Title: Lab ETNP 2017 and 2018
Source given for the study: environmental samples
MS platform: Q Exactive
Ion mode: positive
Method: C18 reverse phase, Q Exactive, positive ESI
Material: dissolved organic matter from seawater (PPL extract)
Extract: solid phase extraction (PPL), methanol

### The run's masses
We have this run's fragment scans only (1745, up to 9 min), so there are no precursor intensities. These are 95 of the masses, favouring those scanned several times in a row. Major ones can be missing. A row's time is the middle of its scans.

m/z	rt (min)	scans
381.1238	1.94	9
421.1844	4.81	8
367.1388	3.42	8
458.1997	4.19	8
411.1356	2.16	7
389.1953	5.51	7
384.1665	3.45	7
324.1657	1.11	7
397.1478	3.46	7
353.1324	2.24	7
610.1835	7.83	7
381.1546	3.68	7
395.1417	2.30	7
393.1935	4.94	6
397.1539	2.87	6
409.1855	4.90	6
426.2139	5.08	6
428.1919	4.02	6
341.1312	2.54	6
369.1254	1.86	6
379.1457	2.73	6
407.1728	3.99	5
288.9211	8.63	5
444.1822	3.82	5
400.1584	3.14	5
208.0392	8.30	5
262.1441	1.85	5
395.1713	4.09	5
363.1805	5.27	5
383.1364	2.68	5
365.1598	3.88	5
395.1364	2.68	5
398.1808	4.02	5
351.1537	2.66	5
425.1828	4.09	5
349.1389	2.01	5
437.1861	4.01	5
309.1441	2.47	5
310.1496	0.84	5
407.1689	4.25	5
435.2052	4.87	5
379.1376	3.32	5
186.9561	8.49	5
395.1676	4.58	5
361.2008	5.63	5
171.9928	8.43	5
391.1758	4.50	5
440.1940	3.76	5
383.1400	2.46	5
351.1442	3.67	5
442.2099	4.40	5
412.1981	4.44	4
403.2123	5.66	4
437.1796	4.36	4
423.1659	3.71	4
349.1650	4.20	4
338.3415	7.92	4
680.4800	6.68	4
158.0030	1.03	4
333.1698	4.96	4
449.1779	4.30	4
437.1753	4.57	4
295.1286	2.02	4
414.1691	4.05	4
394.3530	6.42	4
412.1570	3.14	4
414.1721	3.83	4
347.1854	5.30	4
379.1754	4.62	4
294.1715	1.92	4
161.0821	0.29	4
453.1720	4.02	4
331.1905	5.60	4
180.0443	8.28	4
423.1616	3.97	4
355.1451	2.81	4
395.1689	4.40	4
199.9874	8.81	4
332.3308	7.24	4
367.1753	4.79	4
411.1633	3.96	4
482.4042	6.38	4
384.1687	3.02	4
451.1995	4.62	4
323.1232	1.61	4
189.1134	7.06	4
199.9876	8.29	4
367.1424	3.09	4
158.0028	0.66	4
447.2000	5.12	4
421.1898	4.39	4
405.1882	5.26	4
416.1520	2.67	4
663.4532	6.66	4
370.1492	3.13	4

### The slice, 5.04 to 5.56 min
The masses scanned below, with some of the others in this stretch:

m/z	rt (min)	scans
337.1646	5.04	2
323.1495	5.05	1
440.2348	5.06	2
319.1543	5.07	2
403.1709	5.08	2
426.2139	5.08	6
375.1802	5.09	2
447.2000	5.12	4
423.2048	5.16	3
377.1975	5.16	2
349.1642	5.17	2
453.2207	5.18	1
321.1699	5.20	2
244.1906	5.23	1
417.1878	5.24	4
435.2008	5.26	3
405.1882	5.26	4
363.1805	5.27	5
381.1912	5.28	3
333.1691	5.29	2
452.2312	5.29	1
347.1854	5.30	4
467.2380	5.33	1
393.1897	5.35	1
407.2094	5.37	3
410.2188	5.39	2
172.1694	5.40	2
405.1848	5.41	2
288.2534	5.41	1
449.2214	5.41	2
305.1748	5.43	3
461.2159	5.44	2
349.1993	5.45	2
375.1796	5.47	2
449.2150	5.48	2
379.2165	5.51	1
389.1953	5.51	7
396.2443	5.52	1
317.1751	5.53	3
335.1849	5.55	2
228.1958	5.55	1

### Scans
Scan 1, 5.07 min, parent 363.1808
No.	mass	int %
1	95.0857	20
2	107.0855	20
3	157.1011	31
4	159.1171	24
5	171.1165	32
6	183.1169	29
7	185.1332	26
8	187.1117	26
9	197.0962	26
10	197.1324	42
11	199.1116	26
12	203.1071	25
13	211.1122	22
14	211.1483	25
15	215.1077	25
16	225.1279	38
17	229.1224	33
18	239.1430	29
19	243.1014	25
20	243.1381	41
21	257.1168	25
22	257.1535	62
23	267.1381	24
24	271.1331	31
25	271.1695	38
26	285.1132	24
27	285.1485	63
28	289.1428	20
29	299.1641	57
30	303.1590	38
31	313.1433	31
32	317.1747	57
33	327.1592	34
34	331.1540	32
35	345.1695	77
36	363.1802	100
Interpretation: The ion is C20H27O6+. Confidence 1.00.
Peak formulas, by exact mass:
- 95.0857 C7H11+
- 107.0855 C8H11+
- 157.1011 C12H13+
- 159.1171 C12H15+
- 171.1165 C13H15+
- 183.1169 C14H15+
- 185.1332 C14H17+
- 187.1117 C13H15O+
- 197.0962 C14H13O+
- 197.1324 C15H17+
- 199.1116 C14H15O+
- 203.1071 C13H15O2+
- 211.1122 C15H15O+
- 211.1483 C16H19+
- 225.1279 C16H17O+
- 229.1224 C15H17O2+
- 239.1430 C17H19O+
- 243.1014 C15H15O3+
- 243.1381 C16H19O2+
- 257.1168 C16H17O3+
- 257.1535 C17H21O2+
- 267.1381 C18H19O2+
- 271.1331 C17H19O3+ loss of C3H8O3
- 271.1695 C18H23O2+ loss of C2H4O4
- 285.1132 C17H17O4+
- 285.1485 C18H21O3+ loss of C2H6O3
- 289.1428 C17H21O4+ loss of C3H6O2
- 299.1641 C19H23O3+ loss of CH2O2 + H2O
- 303.1590 C18H23O4+ loss of C2H4O2
- 313.1433 C19H21O4+
- 317.1747 C19H25O4+ loss of CH2O2
- 327.1592 C20H23O4+ loss of 2 H2O
- 331.1540 C19H23O5+ loss of CH4O
- 345.1695 C20H25O5+ loss of H2O
- 363.1802 C20H27O6+ precursor

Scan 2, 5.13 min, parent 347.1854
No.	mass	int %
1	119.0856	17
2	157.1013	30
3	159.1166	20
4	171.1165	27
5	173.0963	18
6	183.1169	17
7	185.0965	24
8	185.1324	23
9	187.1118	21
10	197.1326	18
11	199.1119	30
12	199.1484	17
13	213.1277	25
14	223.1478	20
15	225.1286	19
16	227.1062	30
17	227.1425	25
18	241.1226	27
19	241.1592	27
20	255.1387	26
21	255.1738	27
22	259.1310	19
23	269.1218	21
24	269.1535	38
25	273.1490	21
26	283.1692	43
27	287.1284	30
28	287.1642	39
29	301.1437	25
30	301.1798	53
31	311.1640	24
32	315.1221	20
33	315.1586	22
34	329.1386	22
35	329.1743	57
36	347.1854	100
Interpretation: The ion is C20H27O5+. Confidence 1.00.
Peak formulas, by exact mass:
- 119.0856 C9H11+
- 157.1013 C12H13+
- 159.1166 C12H15+
- 171.1165 C13H15+
- 173.0963 C12H13O+
- 183.1169 C14H15+
- 185.0965 C13H13O+
- 185.1324 C14H17+
- 187.1118 C13H15O+
- 197.1326 C15H17+
- 199.1119 C14H15O+
- 199.1484 C15H19+
- 213.1277 C15H17O+
- 223.1478 C17H19+
- 227.1062 C15H15O2+
- 227.1425 C16H19O+
- 241.1226 C16H17O2+
- 241.1592 C17H21O+
- 255.1387 C17H19O2+ loss of C3H8O3
- 255.1738 C18H23O+ loss of C2H4O4
- 269.1535 C18H21O2+ loss of C2H6O3
- 273.1490 C17H21O3+ loss of C3H6O2
- 283.1692 C19H23O2+ loss of CH2O2 + H2O
- 287.1284 C17H19O4+ loss of C3H8O
- 287.1642 C18H23O3+ loss of C2H4O2
- 301.1437 C18H21O4+ loss of C2H6O
- 301.1798 C19H25O3+ loss of CH2O2
- 311.1640 C20H23O3+ loss of 2 H2O
- 315.1586 C19H23O4+ loss of CH4O
- 329.1743 C20H25O4+ loss of H2O
- 347.1854 C20H27O5+ precursor

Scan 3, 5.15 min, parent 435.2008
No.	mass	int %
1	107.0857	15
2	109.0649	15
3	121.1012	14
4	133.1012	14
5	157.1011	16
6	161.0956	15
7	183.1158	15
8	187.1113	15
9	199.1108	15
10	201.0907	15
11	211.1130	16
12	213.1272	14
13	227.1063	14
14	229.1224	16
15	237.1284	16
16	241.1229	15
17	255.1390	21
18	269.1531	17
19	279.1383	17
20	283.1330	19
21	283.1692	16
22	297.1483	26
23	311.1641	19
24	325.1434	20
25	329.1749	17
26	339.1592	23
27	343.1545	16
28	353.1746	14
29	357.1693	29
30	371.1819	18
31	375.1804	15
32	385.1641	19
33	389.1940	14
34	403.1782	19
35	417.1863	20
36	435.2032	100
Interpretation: C23H31O8+; most likely C23H30O8 as [M+H]+. No structure assigned. Confidence 0.93. Likely class: Prenol lipids.
Peak formulas, by exact mass:
- 107.0857 C8H11+
- 109.0649 C7H9O+
- 121.1012 C9H13+
- 133.1012 C10H13+
- 157.1011 C12H13+
- 161.0956 C11H13O+
- 183.1158 C14H15+
- 187.1113 C13H15O+
- 199.1108 C14H15O+
- 201.0907 C13H13O2+
- 213.1272 C15H17O+
- 227.1063 C15H15O2+
- 229.1224 C15H17O2+
- 237.1284 C17H17O+
- 241.1229 C16H17O2+
- 255.1390 C17H19O2+
- 269.1531 C18H21O2+
- 283.1330 C18H19O3+
- 283.1692 C19H23O2+
- 297.1483 C19H21O3+
- 311.1641 C20H23O3+
- 325.1434 C20H21O4+
- 329.1749 C20H25O4+
- 339.1592 C21H23O4+
- 343.1545 C20H23O5+ loss of C3H8O3
- 353.1746 C22H25O4+
- 357.1693 C21H25O5+ loss of C2H6O3
- 375.1804 C21H27O6+ loss of C2H4O2
- 385.1641 C22H25O6+
- 435.2032 C23H31O8+ precursor

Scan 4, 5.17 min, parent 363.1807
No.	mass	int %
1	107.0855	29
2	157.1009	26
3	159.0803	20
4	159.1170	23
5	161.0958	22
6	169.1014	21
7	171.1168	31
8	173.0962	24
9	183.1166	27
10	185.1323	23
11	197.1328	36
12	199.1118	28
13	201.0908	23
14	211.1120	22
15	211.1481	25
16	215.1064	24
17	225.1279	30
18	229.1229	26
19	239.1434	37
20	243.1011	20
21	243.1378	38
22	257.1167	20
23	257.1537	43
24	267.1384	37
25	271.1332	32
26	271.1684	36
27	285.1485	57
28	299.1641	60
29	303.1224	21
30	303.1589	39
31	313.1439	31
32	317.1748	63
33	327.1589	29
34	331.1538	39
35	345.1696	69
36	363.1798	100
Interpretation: The ion is C20H27O6+. Confidence 1.00.
Peak formulas, by exact mass:
- 107.0855 C8H11+
- 157.1009 C12H13+
- 159.0803 C11H11O+
- 159.1170 C12H15+
- 161.0958 C11H13O+
- 169.1014 C13H13+
- 171.1168 C13H15+
- 173.0962 C12H13O+
- 183.1166 C14H15+
- 185.1323 C14H17+
- 197.1328 C15H17+
- 199.1118 C14H15O+
- 201.0908 C13H13O2+
- 211.1120 C15H15O+
- 211.1481 C16H19+
- 215.1064 C14H15O2+
- 225.1279 C16H17O+
- 229.1229 C15H17O2+
- 239.1434 C17H19O+
- 243.1011 C15H15O3+
- 243.1378 C16H19O2+
- 257.1167 C16H17O3+
- 257.1537 C17H21O2+
- 267.1384 C18H19O2+
- 271.1332 C17H19O3+ loss of C3H8O3
- 271.1684 C18H23O2+ loss of C2H4O4
- 285.1485 C18H21O3+ loss of C2H6O3
- 299.1641 C19H23O3+ loss of CH2O2 + H2O
- 303.1224 C17H19O5+ loss of C3H8O
- 303.1589 C18H23O4+ loss of C2H4O2
- 313.1439 C19H21O4+
- 317.1748 C19H25O4+ loss of CH2O2
- 327.1589 C20H23O4+ loss of 2 H2O
- 331.1538 C19H23O5+ loss of CH4O
- 345.1696 C20H25O5+ loss of H2O
- 363.1798 C20H27O6+ precursor

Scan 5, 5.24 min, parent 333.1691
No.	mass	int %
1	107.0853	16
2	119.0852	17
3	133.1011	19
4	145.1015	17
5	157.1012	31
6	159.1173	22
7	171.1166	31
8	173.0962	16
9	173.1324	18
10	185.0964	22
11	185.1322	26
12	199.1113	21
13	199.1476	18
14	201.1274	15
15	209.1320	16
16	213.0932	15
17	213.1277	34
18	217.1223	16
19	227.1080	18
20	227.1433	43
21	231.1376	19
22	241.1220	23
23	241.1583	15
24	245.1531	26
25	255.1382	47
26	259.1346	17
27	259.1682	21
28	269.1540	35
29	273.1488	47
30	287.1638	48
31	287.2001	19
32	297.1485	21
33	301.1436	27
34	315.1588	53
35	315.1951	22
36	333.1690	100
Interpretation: The ion is C19H25O5+. Confidence 1.00.
Peak formulas, by exact mass:
- 107.0853 C8H11+
- 119.0852 C9H11+
- 133.1011 C10H13+
- 145.1015 C11H13+
- 157.1012 C12H13+
- 159.1173 C12H15+
- 171.1166 C13H15+
- 173.0962 C12H13O+
- 173.1324 C13H17+
- 185.0964 C13H13O+
- 185.1322 C14H17+
- 199.1113 C14H15O+
- 199.1476 C15H19+
- 201.1274 C14H17O+
- 209.1320 C16H17+
- 213.1277 C15H17O+
- 217.1223 C14H17O2+
- 227.1433 C16H19O+
- 231.1376 C15H19O2+
- 241.1220 C16H17O2+ loss of C3H8O3
- 241.1583 C17H21O+ loss of C2H4O4
- 245.1531 C16H21O2+ loss of C3H4O3
- 255.1382 C17H19O2+ loss of C2H6O3
- 259.1682 C17H23O2+ loss of C2H2O3
- 269.1540 C18H21O2+ loss of CH2O2 + H2O
- 273.1488 C17H21O3+ loss of C2H4O2
- 287.1638 C18H23O3+ loss of CH2O2
- 297.1485 C19H21O3+ loss of 2 H2O
- 301.1436 C18H21O4+ loss of CH4O
- 315.1588 C19H23O4+ loss of H2O
- 333.1690 C19H25O5+ precursor

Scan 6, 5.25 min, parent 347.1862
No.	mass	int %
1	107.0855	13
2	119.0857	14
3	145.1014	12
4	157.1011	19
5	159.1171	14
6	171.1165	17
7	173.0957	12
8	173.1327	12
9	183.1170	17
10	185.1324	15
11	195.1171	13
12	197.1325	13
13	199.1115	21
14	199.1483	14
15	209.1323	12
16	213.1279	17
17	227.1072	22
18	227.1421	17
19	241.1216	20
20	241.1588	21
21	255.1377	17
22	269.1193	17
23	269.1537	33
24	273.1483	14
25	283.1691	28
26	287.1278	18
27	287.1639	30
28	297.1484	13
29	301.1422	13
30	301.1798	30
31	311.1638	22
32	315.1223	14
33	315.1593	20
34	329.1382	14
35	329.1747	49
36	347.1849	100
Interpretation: The ion is C20H27O5+. Confidence 1.00.
Peak formulas, by exact mass:
- 107.0855 C8H11+
- 119.0857 C9H11+
- 145.1014 C11H13+
- 157.1011 C12H13+
- 159.1171 C12H15+
- 171.1165 C13H15+
- 173.0957 C12H13O+
- 173.1327 C13H17+
- 183.1170 C14H15+
- 185.1324 C14H17+
- 195.1171 C15H15+
- 197.1325 C15H17+
- 199.1115 C14H15O+
- 199.1483 C15H19+
- 209.1323 C16H17+
- 213.1279 C15H17O+
- 227.1072 C15H15O2+
- 227.1421 C16H19O+
- 241.1216 C16H17O2+
- 241.1588 C17H21O+
- 255.1377 C17H19O2+ loss of C3H8O3
- 269.1537 C18H21O2+ loss of C2H6O3
- 273.1483 C17H21O3+ loss of C3H6O2
- 283.1691 C19H23O2+ loss of CH2O2 + H2O
- 287.1278 C17H19O4+ loss of C3H8O
- 287.1639 C18H23O3+ loss of C2H4O2
- 297.1484 C19H21O3+
- 301.1422 C18H21O4+ loss of C2H6O
- 301.1798 C19H25O3+ loss of CH2O2
- 311.1638 C20H23O3+ loss of 2 H2O
- 315.1593 C19H23O4+ loss of CH4O
- 329.1747 C20H25O4+ loss of H2O
- 347.1849 C20H27O5+ precursor

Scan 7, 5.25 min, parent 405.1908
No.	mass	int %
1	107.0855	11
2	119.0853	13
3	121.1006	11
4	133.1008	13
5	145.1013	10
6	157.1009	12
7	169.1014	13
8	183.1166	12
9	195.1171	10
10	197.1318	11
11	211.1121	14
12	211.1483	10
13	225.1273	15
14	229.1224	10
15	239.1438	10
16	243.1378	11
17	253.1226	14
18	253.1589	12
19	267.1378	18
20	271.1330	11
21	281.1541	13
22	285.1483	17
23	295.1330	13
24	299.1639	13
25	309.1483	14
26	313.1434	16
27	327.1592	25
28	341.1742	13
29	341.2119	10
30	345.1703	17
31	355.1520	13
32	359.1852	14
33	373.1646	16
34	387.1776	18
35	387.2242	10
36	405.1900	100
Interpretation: The ion is C22H29O7+. Confidence 1.00.
Peak formulas, by exact mass:
- 107.0855 C8H11+
- 119.0853 C9H11+
- 121.1006 C9H13+
- 133.1008 C10H13+
- 145.1013 C11H13+
- 157.1009 C12H13+
- 169.1014 C13H13+
- 183.1166 C14H15+
- 195.1171 C15H15+
- 197.1318 C15H17+
- 211.1121 C15H15O+
- 211.1483 C16H19+
- 225.1273 C16H17O+
- 229.1224 C15H17O2+
- 239.1438 C17H19O+
- 243.1378 C16H19O2+
- 253.1226 C17H17O2+
- 253.1589 C18H21O+
- 267.1378 C18H19O2+
- 271.1330 C17H19O3+
- 281.1541 C19H21O2+
- 285.1483 C18H21O3+
- 295.1330 C19H19O3+
- 299.1639 C19H23O3+
- 309.1483 C20H21O3+
- 313.1434 C19H21O4+ loss of C3H8O3
- 327.1592 C20H23O4+ loss of C2H6O3
- 341.1742 C21H25O4+ loss of CH2O2 + H2O
- 345.1703 C20H25O5+ loss of C2H4O2
- 359.1852 C21H27O5+ loss of CH2O2
- 373.1646 C21H25O6+ loss of CH4O
- 405.1900 C22H29O7+ precursor

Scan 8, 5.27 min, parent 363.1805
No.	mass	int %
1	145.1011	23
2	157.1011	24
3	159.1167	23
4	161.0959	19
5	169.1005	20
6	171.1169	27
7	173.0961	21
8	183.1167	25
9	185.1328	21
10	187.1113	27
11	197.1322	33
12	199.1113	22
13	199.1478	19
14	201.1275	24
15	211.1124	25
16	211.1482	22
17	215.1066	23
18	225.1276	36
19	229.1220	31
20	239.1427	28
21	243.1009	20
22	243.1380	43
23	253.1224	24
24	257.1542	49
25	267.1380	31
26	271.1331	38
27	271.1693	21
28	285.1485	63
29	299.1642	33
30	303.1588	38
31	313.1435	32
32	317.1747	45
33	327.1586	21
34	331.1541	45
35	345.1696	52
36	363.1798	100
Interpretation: The ion is C20H27O6+. Confidence 1.00.
Peak formulas, by exact mass:
- 145.1011 C11H13+
- 157.1011 C12H13+
- 159.1167 C12H15+
- 161.0959 C11H13O+
- 169.1005 C13H13+
- 171.1169 C13H15+
- 173.0961 C12H13O+
- 183.1167 C14H15+
- 185.1328 C14H17+
- 187.1113 C13H15O+
- 197.1322 C15H17+
- 199.1113 C14H15O+
- 199.1478 C15H19+
- 201.1275 C14H17O+
- 211.1124 C15H15O+
- 211.1482 C16H19+
- 215.1066 C14H15O2+
- 225.1276 C16H17O+
- 229.1220 C15H17O2+
- 239.1427 C17H19O+
- 243.1009 C15H15O3+
- 243.1380 C16H19O2+
- 253.1224 C17H17O2+
- 257.1542 C17H21O2+
- 267.1380 C18H19O2+
- 271.1331 C17H19O3+ loss of C3H8O3
- 271.1693 C18H23O2+ loss of C2H4O4
- 285.1485 C18H21O3+ loss of C2H6O3
- 299.1642 C19H23O3+ loss of CH2O2 + H2O
- 303.1588 C18H23O4+ loss of C2H4O2
- 313.1435 C19H21O4+
- 317.1747 C19H25O4+ loss of CH2O2
- 327.1586 C20H23O4+ loss of 2 H2O
- 331.1541 C19H23O5+ loss of CH4O
- 345.1696 C20H25O5+ loss of H2O
- 363.1798 C20H27O6+ precursor

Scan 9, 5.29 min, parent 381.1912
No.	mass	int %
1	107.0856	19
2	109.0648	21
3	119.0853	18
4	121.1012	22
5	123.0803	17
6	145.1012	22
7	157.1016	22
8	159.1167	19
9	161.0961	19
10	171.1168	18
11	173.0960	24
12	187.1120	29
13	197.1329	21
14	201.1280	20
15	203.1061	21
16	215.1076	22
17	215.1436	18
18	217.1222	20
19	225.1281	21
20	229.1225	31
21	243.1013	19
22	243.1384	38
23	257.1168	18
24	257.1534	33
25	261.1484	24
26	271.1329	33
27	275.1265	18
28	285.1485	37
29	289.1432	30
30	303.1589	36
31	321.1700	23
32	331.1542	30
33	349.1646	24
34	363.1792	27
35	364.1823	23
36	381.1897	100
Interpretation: C20H29O7+; most likely C20H28O7 as [M+H]+. No structure assigned. Confidence 0.93.
Peak formulas, by exact mass:
- 107.0856 C8H11+
- 109.0648 C7H9O+
- 119.0853 C9H11+
- 121.1012 C9H13+
- 123.0803 C8H11O+
- 145.1012 C11H13+
- 157.1016 C12H13+
- 159.1167 C12H15+
- 161.0961 C11H13O+
- 171.1168 C13H15+
- 173.0960 C12H13O+
- 187.1120 C13H15O+
- 197.1329 C15H17+
- 201.1280 C14H17O+
- 203.1061 C13H15O2+
- 215.1076 C14H15O2+
- 215.1436 C15H19O+
- 217.1222 C14H17O2+
- 229.1225 C15H17O2+
- 243.1384 C16H19O2+
- 257.1534 C17H21O2+
- 261.1484 C16H21O3+
- 271.1329 C17H19O3+
- 285.1485 C18H21O3+
- 289.1432 C17H21O4+ loss of C3H8O3
- 303.1589 C18H23O4+ loss of C2H6O3
- 321.1700 C18H25O5+ loss of C2H4O2
- 331.1542 C19H23O5+
- 349.1646 C19H25O6+ loss of CH4O
- 363.1792 C20H27O6+ loss of H2O
- 381.1897 C20H29O7+ precursor

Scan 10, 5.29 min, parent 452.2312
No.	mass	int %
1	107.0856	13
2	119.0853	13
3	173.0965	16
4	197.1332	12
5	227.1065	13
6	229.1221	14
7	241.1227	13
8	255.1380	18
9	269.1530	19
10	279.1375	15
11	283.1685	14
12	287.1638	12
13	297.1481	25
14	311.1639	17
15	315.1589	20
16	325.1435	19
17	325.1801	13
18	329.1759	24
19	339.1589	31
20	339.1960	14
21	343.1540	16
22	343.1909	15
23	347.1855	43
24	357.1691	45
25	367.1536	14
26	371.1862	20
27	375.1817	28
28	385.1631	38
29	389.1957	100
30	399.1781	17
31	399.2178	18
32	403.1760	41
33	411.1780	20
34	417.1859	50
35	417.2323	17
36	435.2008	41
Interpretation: By mass alone: 119.0853 C9H11+, 107.0856 C8H11+. Formula: undetermined. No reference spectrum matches.

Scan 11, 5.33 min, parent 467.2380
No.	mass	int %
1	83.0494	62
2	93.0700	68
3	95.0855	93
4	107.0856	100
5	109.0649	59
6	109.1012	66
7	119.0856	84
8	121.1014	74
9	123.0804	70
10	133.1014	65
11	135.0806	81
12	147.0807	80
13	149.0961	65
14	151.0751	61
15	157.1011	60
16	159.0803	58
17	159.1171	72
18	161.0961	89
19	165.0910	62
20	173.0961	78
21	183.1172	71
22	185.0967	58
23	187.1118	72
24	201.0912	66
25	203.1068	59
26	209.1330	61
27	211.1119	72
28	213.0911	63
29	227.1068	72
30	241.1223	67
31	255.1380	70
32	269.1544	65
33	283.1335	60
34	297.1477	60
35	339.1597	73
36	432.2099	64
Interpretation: Tentative composition C23H35N2O8+. This ion alone may not settle the call. Confidence 0.90.
Peak formulas, by exact mass:
- 83.0494 C5H7O+
- 93.0700 C7H9+
- 95.0855 C7H11+
- 107.0856 C8H11+
- 109.0649 C7H9O+
- 109.1012 C8H13+
- 119.0856 C9H11+
- 121.1014 C9H13+
- 123.0804 C8H11O+
- 133.1014 C10H13+
- 135.0806 C9H11O+
- 147.0807 C10H11O+
- 149.0961 C10H13O+
- 151.0751 C9H11O2+
- 157.1011 C12H13+
- 159.0803 C11H11O+
- 159.1171 C12H15+
- 161.0961 C11H13O+
- 165.0910 C10H13O2+
- 173.0961 C12H13O+
- 183.1172 C14H15+
- 185.0967 C13H13O+
- 187.1118 C13H15O+
- 201.0912 C13H13O2+
- 203.1068 C13H15O2+
- 209.1330 C16H17+
- 211.1119 C15H15O+
- 213.0911 C14H13O2+
- 227.1068 C15H15O2+
- 241.1223 C16H17O2+
- 255.1380 C17H19O2+
- 269.1544 C18H21O2+
- 339.1597 C21H23O4+

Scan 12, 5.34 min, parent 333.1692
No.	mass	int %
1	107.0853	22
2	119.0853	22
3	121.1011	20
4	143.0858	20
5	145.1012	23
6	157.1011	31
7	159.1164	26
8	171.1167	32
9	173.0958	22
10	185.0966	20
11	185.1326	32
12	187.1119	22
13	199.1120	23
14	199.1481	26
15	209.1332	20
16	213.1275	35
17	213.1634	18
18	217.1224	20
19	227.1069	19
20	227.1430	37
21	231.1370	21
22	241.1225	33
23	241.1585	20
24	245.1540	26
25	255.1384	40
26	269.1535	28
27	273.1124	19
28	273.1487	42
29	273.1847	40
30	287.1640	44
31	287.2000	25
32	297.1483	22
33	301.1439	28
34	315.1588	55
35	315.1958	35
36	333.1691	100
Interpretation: The ion is C19H25O5+. Confidence 1.00.
Peak formulas, by exact mass:
- 107.0853 C8H11+
- 119.0853 C9H11+
- 121.1011 C9H13+
- 143.0858 C11H11+
- 145.1012 C11H13+
- 157.1011 C12H13+
- 159.1164 C12H15+
- 171.1167 C13H15+
- 173.0958 C12H13O+
- 185.0966 C13H13O+
- 185.1326 C14H17+
- 187.1119 C13H15O+
- 199.1120 C14H15O+
- 199.1481 C15H19+
- 209.1332 C16H17+
- 213.1275 C15H17O+
- 213.1634 C16H21+
- 217.1224 C14H17O2+
- 227.1069 C15H15O2+
- 227.1430 C16H19O+
- 231.1370 C15H19O2+
- 241.1225 C16H17O2+ loss of C3H8O3
- 241.1585 C17H21O+ loss of C2H4O4
- 245.1540 C16H21O2+ loss of C3H4O3
- 255.1384 C17H19O2+ loss of C2H6O3
- 269.1535 C18H21O2+ loss of CH2O2 + H2O
- 273.1124 C16H17O4+ loss of C3H8O
- 273.1487 C17H21O3+ loss of C2H4O2
- 287.1640 C18H23O3+ loss of CH2O2
- 297.1483 C19H21O3+ loss of 2 H2O
- 301.1439 C18H21O4+ loss of CH4O
- 315.1588 C19H23O4+ loss of H2O
- 333.1691 C19H25O5+ precursor

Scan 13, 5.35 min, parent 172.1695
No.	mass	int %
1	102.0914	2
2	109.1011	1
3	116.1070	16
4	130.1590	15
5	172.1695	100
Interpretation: C10H22NO+; most likely C10H21NO as [M+H]+. No structure assigned. Confidence 0.98. Likely class: Carboxylic acids and derivatives.
Structure candidates for C10H21NO [M+H]+, most likely first:
- N,N-Dibutylacetamide, CCCCN(CCCC)C(C)=O (17%)
- not listed (83%)
Peak formulas, by exact mass:
- 102.0914 C5H12NO+ loss of C5H10
- 109.1011 C8H13+
- 116.1070 C6H14NO+ loss of C4H8
- 130.1590 C8H20N+ loss of C2H2O
- 172.1695 C10H22NO+ precursor

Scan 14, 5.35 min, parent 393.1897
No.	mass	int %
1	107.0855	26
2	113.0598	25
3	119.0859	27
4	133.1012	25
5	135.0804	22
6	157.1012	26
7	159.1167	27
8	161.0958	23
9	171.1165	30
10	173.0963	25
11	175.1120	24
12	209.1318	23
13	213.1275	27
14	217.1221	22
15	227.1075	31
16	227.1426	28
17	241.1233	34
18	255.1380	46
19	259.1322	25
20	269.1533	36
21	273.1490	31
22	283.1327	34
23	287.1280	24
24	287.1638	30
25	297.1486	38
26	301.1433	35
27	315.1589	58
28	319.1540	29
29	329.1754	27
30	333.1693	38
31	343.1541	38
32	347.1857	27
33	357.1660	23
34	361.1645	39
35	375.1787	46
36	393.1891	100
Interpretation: The ion is C21H29O7+. Confidence 1.00.
Peak formulas, by exact mass:
- 107.0855 C8H11+
- 113.0598 C6H9O2+
- 119.0859 C9H11+
- 133.1012 C10H13+
- 135.0804 C9H11O+
- 157.1012 C12H13+
- 159.1167 C12H15+
- 161.0958 C11H13O+
- 171.1165 C13H15+
- 173.0963 C12H13O+
- 175.1120 C12H15O+
- 209.1318 C16H17+
- 213.1275 C15H17O+
- 217.1221 C14H17O2+
- 227.1075 C15H15O2+
- 227.1426 C16H19O+
- 241.1233 C16H17O2+
- 255.1380 C17H19O2+
- 259.1322 C16H19O3+
- 269.1533 C18H21O2+
- 273.1490 C17H21O3+
- 283.1327 C18H19O3+
- 287.1280 C17H19O4+
- 287.1638 C18H23O3+
- 297.1486 C19H21O3+
- 301.1433 C18H21O4+ loss of C3H8O3
- 315.1589 C19H23O4+ loss of C2H6O3
- 319.1540 C18H23O5+ loss of C3H6O2
- 329.1754 C20H25O4+ loss of CH2O2 + H2O
- 333.1693 C19H25O5+ loss of C2H4O2
- 343.1541 C20H23O5+
- 347.1857 C20H27O5+ loss of CH2O2
- 361.1645 C20H25O6+ loss of CH4O
- 375.1787 C21H27O6+ loss of H2O
- 393.1891 C21H29O7+ precursor

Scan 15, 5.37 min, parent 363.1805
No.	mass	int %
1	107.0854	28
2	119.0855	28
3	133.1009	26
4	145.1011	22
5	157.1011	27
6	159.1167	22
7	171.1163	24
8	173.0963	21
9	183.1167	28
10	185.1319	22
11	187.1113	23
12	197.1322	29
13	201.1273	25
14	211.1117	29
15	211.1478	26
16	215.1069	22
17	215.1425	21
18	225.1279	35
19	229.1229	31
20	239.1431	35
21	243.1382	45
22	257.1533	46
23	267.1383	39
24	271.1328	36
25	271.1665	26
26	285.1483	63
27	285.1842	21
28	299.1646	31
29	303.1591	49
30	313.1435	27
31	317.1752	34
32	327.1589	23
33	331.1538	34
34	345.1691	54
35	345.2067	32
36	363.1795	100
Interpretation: Appears at about the same time as scan 9, and together they fit one molecule, C20H28O7, as [M+H]+ there and [M+H-H2O]+ here. That would make the ion C20H27O6+.
Peak formulas, by exact mass:
- 107.0854 C8H11+
- 119.0855 C9H11+
- 133.1009 C10H13+
- 145.1011 C11H13+
- 157.1011 C12H13+
- 159.1167 C12H15+
- 171.1163 C13H15+
- 173.0963 C12H13O+
- 183.1167 C14H15+
- 185.1319 C14H17+
- 187.1113 C13H15O+
- 197.1322 C15H17+
- 201.1273 C14H17O+
- 211.1117 C15H15O+
- 211.1478 C16H19+
- 215.1069 C14H15O2+
- 215.1425 C15H19O+
- 225.1279 C16H17O+
- 229.1229 C15H17O2+
- 239.1431 C17H19O+
- 243.1382 C16H19O2+
- 257.1533 C17H21O2+
- 267.1383 C18H19O2+
- 271.1328 C17H19O3+ loss of C3H8O3
- 285.1483 C18H21O3+ loss of C2H6O3
- 285.1842 C19H25O2+ loss of CH2O4
- 299.1646 C19H23O3+ loss of CH2O2 + H2O
- 303.1591 C18H23O4+ loss of C2H4O2
- 313.1435 C19H21O4+
- 317.1752 C19H25O4+ loss of CH2O2
- 327.1589 C20H23O4+ loss of 2 H2O
- 331.1538 C19H23O5+ loss of CH4O
- 345.1691 C20H25O5+ loss of H2O
- 363.1795 C20H27O6+ precursor

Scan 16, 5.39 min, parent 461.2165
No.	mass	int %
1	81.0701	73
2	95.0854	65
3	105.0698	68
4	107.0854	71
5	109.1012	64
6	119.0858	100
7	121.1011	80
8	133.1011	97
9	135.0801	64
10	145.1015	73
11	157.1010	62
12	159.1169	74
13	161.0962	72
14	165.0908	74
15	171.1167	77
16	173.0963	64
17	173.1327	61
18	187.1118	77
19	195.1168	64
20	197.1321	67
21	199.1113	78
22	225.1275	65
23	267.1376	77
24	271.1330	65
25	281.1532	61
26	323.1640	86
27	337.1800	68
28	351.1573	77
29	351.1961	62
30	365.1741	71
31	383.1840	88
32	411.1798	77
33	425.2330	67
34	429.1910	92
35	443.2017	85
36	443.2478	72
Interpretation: The ion is C25H33O8+. Confidence 0.98.
Peak formulas, by exact mass:
- 81.0701 C6H9+
- 95.0854 C7H11+
- 105.0698 C8H9+
- 107.0854 C8H11+
- 109.1012 C8H13+
- 119.0858 C9H11+
- 121.1011 C9H13+
- 133.1011 C10H13+
- 135.0801 C9H11O+
- 145.1015 C11H13+
- 157.1010 C12H13+
- 159.1169 C12H15+
- 161.0962 C11H13O+
- 165.0908 C10H13O2+
- 171.1167 C13H15+
- 173.0963 C12H13O+
- 173.1327 C13H17+
- 187.1118 C13H15O+
- 195.1168 C15H15+
- 197.1321 C15H17+
- 199.1113 C14H15O+
- 225.1275 C16H17O+
- 267.1376 C18H19O2+
- 271.1330 C17H19O3+
- 281.1532 C19H21O2+
- 323.1640 C21H23O3+
- 337.1800 C22H25O3+
- 351.1961 C23H27O3+
- 365.1741 C23H25O4+
- 383.1840 C23H27O5+ loss of C2H6O3
- 411.1798 C24H27O6+
- 429.1910 C24H29O7+ loss of CH4O

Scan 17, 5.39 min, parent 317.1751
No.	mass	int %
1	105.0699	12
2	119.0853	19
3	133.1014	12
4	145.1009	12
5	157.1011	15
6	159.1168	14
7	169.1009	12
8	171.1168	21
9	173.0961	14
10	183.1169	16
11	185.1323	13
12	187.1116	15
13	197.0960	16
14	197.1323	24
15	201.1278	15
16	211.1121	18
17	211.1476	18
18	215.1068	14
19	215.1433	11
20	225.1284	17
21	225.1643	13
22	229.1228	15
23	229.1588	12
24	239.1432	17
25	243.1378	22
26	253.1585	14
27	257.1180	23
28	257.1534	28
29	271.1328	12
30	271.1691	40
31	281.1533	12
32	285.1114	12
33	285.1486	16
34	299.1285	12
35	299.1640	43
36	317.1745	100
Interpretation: The ion is C19H25O4+. Confidence 1.00.
Peak formulas, by exact mass:
- 105.0699 C8H9+
- 119.0853 C9H11+
- 133.1014 C10H13+
- 145.1009 C11H13+
- 157.1011 C12H13+
- 159.1168 C12H15+
- 169.1009 C13H13+
- 171.1168 C13H15+
- 173.0961 C12H13O+
- 183.1169 C14H15+
- 185.1323 C14H17+
- 187.1116 C13H15O+
- 197.0960 C14H13O+
- 197.1323 C15H17+
- 201.1278 C14H17O+
- 211.1121 C15H15O+
- 211.1476 C16H19+
- 215.1068 C14H15O2+
- 215.1433 C15H19O+
- 225.1284 C16H17O+ loss of C3H8O3
- 225.1643 C17H21+ loss of C2H4O4
- 229.1228 C15H17O2+ loss of C4H8O2
- 229.1588 C16H21O+ loss of C3H4O3
- 239.1432 C17H19O+ loss of C2H6O3
- 243.1378 C16H19O2+ loss of C3H6O2
- 253.1585 C18H21O+ loss of CH2O2 + H2O
- 257.1180 C16H17O3+ loss of C3H8O
- 257.1534 C17H21O2+ loss of C2H4O2
- 271.1328 C17H19O3+ loss of C2H6O
- 271.1691 C18H23O2+ loss of CH2O2
- 281.1533 C19H21O2+ loss of 2 H2O
- 285.1486 C18H21O3+ loss of CH4O
- 299.1640 C19H23O3+ loss of H2O
- 317.1745 C19H25O4+ precursor

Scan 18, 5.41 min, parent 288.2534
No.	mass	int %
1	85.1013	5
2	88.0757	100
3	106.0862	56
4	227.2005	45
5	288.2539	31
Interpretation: Putatively Lauryl diethanolamide (C16H33NO3, [M+H]+): CCCCCCCCCCCC(=O)N(CCO)CCO Chain isomers are possible. (Lipids and lipid-like molecules > Fatty Acyls).
Peak formulas, by exact mass:
- 85.1013 C6H13+
- 88.0757 C4H10NO+
- 106.0862 C4H12NO2+
- 227.2005 C14H27O2+ loss of C2H7NO
- 288.2539 C16H34NO3+ precursor

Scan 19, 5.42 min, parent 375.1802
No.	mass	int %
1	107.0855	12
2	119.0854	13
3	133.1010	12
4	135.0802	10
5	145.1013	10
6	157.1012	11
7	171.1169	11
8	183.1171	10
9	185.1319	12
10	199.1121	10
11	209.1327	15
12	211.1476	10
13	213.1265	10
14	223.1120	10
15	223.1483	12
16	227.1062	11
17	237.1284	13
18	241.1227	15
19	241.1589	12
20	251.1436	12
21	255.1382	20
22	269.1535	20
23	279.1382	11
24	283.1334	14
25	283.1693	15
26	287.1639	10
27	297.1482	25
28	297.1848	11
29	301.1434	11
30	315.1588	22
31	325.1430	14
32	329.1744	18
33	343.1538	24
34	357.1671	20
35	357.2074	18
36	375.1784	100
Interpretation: The ion is C21H27O6+. Confidence 1.00.
Peak formulas, by exact mass:
- 107.0855 C8H11+
- 119.0854 C9H11+
- 133.1010 C10H13+
- 135.0802 C9H11O+
- 145.1013 C11H13+
- 157.1012 C12H13+
- 171.1169 C13H15+
- 183.1171 C14H15+
- 185.1319 C14H17+
- 199.1121 C14H15O+
- 209.1327 C16H17+
- 211.1476 C16H19+
- 213.1265 C15H17O+
- 223.1120 C16H15O+
- 223.1483 C17H19+
- 227.1062 C15H15O2+
- 237.1284 C17H17O+
- 241.1227 C16H17O2+
- 241.1589 C17H21O+
- 251.1436 C18H19O+
- 255.1382 C17H19O2+
- 269.1535 C18H21O2+
- 279.1382 C19H19O2+
- 283.1334 C18H19O3+ loss of C3H8O3
- 283.1693 C19H23O2+ loss of C2H4O4
- 287.1639 C18H23O3+ loss of C3H4O3
- 297.1482 C19H21O3+ loss of C2H6O3
- 297.1848 C20H25O2+ loss of CH2O4
- 301.1434 C18H21O4+ loss of C3H6O2
- 315.1588 C19H23O4+ loss of C2H4O2
- 325.1430 C20H21O4+
- 329.1744 C20H25O4+ loss of CH2O2
- 343.1538 C20H23O5+ loss of CH4O
- 375.1784 C21H27O6+ precursor

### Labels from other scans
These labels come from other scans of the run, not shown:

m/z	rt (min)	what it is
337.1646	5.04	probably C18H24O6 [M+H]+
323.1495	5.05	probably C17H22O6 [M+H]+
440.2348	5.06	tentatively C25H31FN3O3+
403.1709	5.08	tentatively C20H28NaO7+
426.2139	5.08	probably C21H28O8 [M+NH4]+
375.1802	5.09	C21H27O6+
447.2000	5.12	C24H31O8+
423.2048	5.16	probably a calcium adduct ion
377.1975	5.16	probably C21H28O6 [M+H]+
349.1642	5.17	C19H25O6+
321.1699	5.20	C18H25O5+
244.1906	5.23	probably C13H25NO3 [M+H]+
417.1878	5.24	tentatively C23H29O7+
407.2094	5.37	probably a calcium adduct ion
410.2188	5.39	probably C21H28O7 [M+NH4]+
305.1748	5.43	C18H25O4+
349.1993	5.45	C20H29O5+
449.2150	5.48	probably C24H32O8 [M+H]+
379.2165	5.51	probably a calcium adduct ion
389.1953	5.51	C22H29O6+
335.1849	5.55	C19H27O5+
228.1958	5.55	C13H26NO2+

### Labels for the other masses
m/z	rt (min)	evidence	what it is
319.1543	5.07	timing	probably [M+H-H2O]+ of the molecule that gives 337.1646 (C18H24O6)
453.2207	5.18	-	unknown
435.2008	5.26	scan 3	probably C23H30O8 [M+H]+
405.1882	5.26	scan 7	C22H29O7+
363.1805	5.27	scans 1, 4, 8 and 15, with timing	probably [M+H-H2O]+ of the molecule that gives 381.1912 (C20H28O7)
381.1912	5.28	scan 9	probably C20H28O7 [M+H]+
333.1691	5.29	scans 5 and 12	C19H25O5+
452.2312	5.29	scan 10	unknown
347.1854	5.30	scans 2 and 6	C20H27O5+
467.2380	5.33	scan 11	tentatively C23H35N2O8+
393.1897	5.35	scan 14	C21H29O7+
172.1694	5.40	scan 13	probably C10H21NO [M+H]+
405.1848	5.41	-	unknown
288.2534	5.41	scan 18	putatively Lauryl diethanolamide or an isomer, C16H33NO3 [M+H]+, usually a lab contaminant
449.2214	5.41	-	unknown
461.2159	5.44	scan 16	C25H33O8+
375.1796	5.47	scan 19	C21H27O6+
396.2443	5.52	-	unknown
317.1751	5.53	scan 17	C19H25O4+

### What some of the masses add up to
- At 5.04 min, 2 masses probably come from one molecule, C18H24O6: 337.1646 [M+H]+ and 319.1543 [M+H-H2O]+.
- At 5.28 min, 2 masses probably come from one molecule, C20H28O7: 381.1912 [M+H]+ and 363.1805 [M+H-H2O]+.